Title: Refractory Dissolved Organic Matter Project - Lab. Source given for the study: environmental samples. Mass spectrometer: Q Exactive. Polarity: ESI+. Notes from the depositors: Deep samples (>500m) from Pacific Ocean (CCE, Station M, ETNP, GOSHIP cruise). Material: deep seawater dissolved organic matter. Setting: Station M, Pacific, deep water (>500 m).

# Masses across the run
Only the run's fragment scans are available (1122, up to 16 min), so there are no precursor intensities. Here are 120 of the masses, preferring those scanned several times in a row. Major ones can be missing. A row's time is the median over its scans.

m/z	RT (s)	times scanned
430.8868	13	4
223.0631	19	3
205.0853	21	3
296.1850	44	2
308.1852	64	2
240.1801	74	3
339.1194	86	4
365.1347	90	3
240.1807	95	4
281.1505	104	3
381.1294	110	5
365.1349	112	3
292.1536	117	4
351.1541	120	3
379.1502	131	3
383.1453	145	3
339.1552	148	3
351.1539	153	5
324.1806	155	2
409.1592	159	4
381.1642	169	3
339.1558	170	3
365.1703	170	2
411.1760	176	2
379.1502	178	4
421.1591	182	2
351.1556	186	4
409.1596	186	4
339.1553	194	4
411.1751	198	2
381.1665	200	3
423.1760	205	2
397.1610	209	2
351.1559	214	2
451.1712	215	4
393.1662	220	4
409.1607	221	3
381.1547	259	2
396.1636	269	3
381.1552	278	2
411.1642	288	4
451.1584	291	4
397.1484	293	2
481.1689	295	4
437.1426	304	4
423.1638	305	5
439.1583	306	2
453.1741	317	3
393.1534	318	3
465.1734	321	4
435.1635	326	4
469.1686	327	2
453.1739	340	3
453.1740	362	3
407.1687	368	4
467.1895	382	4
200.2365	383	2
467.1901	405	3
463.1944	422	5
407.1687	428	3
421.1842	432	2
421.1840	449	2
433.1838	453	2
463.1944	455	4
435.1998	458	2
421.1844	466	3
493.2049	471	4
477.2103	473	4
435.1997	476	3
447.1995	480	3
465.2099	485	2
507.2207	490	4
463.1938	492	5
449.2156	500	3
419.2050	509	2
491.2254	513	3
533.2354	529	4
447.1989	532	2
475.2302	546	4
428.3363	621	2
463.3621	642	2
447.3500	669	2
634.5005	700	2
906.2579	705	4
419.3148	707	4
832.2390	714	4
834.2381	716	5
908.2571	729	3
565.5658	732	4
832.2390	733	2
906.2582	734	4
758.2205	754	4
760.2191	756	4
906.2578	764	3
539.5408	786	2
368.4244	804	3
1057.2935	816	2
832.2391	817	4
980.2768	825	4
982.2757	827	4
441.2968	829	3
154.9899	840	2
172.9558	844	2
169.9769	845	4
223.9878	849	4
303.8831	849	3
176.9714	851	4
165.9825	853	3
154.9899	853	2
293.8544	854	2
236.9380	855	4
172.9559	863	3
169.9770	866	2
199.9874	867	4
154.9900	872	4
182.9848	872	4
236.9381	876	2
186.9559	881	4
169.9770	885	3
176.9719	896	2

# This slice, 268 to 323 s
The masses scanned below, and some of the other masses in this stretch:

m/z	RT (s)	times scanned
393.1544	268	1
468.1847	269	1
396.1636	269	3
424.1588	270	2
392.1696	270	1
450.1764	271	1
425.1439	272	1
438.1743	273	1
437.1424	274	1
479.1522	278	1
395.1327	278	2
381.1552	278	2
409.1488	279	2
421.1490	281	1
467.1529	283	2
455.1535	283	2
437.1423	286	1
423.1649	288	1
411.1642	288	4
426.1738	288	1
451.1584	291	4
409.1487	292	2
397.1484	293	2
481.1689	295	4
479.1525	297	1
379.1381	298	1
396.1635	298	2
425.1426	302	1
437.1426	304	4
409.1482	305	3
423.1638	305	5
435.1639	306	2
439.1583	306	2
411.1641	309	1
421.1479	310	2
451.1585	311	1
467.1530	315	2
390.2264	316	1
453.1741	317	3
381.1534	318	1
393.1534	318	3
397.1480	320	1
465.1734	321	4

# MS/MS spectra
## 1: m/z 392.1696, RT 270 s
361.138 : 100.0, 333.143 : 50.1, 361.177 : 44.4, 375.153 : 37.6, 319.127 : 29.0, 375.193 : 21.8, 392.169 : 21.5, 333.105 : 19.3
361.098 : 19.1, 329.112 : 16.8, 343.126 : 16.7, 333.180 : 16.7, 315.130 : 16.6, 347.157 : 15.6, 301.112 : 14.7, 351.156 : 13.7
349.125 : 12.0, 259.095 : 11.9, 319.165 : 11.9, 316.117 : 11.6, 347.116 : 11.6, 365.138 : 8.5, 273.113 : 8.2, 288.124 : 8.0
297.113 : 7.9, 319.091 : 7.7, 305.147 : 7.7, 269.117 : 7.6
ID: Ion formula probably C20H26NO7+. Another ion of the same compound would help confirm this. Some main peaks are unassigned, so the spectrum may be mixed.

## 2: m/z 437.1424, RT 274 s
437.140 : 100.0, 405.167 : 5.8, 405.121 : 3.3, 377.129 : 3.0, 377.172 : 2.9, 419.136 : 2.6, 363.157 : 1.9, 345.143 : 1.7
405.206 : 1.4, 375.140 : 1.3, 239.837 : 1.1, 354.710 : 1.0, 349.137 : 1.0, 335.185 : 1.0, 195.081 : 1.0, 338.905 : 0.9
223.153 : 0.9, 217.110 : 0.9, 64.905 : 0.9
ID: Ion formula probably C21H25O10+. This scan alone may not settle the call.

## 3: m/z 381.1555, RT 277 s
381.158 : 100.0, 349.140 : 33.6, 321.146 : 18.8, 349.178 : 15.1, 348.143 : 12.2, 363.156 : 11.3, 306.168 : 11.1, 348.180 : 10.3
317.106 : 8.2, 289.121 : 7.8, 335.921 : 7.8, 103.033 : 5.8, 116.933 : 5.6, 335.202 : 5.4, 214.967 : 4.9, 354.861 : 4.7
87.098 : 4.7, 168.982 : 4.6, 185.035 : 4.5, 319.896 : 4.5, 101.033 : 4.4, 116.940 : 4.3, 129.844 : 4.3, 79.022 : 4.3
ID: Ion formula probably C19H25O8+. This scan alone may not settle the call.

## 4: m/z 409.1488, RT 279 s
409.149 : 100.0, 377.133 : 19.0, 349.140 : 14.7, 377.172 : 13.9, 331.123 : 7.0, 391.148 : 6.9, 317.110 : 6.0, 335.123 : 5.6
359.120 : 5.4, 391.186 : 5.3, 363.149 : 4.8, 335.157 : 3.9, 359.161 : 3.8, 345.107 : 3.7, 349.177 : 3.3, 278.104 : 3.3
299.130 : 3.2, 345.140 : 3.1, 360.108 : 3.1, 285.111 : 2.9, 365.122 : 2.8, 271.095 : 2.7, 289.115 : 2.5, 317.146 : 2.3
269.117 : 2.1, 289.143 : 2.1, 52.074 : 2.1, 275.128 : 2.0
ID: Composition C20H25O9+; not identified further. This scan alone may not settle the call.

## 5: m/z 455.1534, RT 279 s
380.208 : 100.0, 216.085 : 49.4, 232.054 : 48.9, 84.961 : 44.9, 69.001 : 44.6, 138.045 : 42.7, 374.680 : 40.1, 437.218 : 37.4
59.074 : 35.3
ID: Ion formula probably C21H27O11+. This scan alone may not settle the call.

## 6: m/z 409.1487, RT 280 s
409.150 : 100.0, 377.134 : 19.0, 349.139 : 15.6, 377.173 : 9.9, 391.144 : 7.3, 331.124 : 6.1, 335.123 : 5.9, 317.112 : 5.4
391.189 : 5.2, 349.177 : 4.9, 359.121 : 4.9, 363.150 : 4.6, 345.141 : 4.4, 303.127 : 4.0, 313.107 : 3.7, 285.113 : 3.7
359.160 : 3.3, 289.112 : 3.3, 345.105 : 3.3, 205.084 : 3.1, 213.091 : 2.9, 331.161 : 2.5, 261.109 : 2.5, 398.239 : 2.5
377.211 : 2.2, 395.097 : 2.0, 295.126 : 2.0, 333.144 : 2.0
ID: Composition C20H25O9+; not identified further. This scan alone may not settle the call.

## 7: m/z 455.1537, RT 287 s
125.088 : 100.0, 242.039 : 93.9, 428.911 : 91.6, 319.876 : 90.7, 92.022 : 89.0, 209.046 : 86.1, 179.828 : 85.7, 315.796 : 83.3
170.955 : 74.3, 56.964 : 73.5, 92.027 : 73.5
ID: Ion formula probably C21H27O11+. This scan alone may not settle the call.

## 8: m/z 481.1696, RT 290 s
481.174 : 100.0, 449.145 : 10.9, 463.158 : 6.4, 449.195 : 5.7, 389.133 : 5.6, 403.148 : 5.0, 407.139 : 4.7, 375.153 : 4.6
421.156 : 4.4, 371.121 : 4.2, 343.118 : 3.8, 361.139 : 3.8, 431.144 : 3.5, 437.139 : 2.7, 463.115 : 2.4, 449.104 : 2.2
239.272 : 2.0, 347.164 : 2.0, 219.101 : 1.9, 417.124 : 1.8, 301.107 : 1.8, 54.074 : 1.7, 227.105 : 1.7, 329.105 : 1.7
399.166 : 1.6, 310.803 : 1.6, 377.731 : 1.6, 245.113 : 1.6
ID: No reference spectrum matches. Formula: undetermined. Mass differences fit H2O to 463.158, C6H12O6 to 301.107.

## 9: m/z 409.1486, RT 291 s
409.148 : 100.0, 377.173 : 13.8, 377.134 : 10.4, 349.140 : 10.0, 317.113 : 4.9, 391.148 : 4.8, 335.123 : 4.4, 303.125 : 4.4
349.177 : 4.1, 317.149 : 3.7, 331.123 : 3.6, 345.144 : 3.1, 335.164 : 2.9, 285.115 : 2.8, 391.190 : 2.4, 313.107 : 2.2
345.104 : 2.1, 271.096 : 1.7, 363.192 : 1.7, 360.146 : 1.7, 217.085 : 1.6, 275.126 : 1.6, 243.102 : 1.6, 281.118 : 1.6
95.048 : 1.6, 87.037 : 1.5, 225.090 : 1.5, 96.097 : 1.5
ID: Composition C20H25O9+; not identified further. This scan alone may not settle the call.

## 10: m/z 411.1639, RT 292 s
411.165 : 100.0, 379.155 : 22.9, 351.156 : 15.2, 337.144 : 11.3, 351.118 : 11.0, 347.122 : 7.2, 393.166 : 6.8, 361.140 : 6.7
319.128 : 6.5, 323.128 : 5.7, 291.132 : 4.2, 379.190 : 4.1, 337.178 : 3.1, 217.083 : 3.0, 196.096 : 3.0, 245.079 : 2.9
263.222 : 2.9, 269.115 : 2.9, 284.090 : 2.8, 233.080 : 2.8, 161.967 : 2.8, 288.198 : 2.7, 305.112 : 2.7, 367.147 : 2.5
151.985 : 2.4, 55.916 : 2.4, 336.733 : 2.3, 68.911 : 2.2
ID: Composition C20H27O9+; not identified further. This scan alone may not settle the call.

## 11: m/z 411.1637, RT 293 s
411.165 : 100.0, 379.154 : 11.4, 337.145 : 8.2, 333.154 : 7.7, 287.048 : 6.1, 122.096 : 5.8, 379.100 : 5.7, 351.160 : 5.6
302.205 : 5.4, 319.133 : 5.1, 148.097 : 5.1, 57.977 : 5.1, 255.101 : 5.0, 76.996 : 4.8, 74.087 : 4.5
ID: Composition C20H27O9+; not identified further. This scan alone may not settle the call.

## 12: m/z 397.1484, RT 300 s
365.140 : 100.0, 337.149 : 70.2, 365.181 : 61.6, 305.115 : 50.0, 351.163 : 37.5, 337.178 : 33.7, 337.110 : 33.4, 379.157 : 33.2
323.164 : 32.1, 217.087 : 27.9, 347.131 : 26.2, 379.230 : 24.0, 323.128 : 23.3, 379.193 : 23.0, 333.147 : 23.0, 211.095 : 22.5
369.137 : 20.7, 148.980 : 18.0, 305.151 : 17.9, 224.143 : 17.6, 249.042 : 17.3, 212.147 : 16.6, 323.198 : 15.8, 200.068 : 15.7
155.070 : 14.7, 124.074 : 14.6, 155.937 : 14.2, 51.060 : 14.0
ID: Composition C19H25O9+; not identified further. This scan alone may not settle the call.

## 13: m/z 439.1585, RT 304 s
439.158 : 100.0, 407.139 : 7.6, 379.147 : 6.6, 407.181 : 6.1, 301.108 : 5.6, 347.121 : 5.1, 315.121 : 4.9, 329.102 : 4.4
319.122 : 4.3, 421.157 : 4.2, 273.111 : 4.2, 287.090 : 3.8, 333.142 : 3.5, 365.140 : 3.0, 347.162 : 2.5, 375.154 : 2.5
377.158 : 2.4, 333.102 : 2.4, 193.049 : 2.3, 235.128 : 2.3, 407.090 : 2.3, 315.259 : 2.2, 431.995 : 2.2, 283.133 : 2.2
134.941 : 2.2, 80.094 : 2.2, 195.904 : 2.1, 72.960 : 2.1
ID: Ion formula probably C21H27O10+. Another ion of the same compound would help confirm this.

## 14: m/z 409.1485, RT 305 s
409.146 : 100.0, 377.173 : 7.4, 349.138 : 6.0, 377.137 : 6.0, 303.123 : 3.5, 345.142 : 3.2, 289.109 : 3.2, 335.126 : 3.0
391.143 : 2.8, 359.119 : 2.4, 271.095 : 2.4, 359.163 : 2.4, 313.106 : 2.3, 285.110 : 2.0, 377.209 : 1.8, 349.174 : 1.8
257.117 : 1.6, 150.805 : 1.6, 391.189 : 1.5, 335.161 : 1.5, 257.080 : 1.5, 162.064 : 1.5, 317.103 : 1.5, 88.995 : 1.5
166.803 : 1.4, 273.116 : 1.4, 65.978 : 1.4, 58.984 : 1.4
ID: Composition C20H25O9+; not identified further. This scan alone may not settle the call.

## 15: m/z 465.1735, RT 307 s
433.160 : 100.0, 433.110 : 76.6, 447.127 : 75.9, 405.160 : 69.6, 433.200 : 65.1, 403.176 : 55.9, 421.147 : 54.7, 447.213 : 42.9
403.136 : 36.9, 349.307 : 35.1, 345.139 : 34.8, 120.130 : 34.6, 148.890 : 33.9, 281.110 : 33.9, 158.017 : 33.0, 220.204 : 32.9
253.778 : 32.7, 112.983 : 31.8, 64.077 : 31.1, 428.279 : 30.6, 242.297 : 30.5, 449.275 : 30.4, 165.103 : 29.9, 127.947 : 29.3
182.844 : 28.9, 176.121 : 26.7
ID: Composition C23H29O10+; not identified further. This scan alone may not settle the call.

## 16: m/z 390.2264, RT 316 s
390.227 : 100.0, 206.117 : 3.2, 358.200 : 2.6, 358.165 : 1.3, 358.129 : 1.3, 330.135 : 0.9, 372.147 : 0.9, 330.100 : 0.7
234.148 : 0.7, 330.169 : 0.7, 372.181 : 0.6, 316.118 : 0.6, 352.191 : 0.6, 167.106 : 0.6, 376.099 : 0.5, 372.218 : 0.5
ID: Ion formula probably C22H32NO5+.

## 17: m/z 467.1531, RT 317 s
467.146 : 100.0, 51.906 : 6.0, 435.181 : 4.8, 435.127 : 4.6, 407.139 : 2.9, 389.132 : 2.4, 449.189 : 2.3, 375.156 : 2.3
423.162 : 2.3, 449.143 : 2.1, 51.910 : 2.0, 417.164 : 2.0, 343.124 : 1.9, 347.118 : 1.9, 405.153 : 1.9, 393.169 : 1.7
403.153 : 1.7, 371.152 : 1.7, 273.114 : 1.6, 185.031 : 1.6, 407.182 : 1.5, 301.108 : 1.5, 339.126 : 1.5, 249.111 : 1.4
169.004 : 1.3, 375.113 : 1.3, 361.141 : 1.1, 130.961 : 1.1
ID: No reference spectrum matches. Formula: undetermined. Mass differences fit CH4O to 435.127, CO2 to 423.162.

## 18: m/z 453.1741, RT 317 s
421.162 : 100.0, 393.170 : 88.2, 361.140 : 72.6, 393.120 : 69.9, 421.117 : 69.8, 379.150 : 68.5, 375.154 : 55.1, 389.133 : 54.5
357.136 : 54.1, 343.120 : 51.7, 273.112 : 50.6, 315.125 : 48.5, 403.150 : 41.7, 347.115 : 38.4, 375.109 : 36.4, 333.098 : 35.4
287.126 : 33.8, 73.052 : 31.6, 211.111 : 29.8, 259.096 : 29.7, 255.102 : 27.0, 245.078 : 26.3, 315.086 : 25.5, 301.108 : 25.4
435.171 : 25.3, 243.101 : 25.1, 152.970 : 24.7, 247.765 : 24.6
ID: Ion formula probably C22H29O10+. This scan alone may not settle the call.

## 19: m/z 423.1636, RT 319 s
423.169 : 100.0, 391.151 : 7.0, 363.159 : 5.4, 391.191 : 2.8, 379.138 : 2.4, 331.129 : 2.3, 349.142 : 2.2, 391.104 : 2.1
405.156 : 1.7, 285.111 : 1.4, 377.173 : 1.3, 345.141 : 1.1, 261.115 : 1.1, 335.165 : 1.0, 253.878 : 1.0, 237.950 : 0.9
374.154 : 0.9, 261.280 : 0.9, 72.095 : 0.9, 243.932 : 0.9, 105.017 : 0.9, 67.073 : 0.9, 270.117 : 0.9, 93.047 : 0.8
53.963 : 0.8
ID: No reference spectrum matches. Formula candidates: C23H24FN4OS+ 0.94. If right, neutral C23H23FN4OS, [M+H]+. If C23H24FN4OS+: peaks explained: 391.191 C23H24FN4O+, 379.138 C21H20FN4S+, 363.159 C21H20FN4O+, 335.165 C20H20FN4+, 261.115 C13H14FN4O+, 105.017 C4H6FS+, 93.047 C2H9N2S+.

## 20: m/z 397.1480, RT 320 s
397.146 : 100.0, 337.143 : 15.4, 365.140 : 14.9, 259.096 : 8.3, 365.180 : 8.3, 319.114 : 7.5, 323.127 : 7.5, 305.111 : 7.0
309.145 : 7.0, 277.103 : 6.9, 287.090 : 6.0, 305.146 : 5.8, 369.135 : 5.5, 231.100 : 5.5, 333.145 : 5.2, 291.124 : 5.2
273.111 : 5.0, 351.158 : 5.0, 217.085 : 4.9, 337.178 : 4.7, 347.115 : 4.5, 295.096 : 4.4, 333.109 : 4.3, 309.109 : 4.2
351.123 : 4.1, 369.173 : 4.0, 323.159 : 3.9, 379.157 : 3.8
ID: Ion formula probably C19H25O9+. This scan alone may not settle the call.

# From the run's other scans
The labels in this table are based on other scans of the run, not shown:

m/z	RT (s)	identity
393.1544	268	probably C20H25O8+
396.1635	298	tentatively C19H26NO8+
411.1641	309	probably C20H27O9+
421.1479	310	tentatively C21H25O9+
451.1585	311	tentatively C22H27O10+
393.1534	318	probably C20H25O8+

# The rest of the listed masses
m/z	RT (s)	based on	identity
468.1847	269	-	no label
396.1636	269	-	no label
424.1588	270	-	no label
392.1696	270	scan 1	tentatively C20H26NO7+ (the spectrum may be mixed)
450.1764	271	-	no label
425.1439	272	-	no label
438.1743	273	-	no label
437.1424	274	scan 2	tentatively C21H25O10+
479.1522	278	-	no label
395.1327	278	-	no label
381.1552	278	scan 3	tentatively C19H25O8+
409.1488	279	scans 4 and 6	probably C20H25O9+
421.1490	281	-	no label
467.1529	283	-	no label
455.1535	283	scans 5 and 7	tentatively C21H27O11+
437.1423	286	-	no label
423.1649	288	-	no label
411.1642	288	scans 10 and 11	probably C20H27O9+
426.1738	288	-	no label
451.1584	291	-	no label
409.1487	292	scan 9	probably C20H25O9+
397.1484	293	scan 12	probably C19H25O9+
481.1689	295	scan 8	no label
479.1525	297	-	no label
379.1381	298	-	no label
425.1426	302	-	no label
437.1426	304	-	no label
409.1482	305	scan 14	probably C20H25O9+
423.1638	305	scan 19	no label
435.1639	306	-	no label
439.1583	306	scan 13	tentatively C21H27O10+
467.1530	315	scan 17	no label
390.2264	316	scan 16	tentatively C22H32NO5+
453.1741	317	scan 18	tentatively C22H29O10+
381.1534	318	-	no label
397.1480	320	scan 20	tentatively C19H25O9+
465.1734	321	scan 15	probably C23H29O10+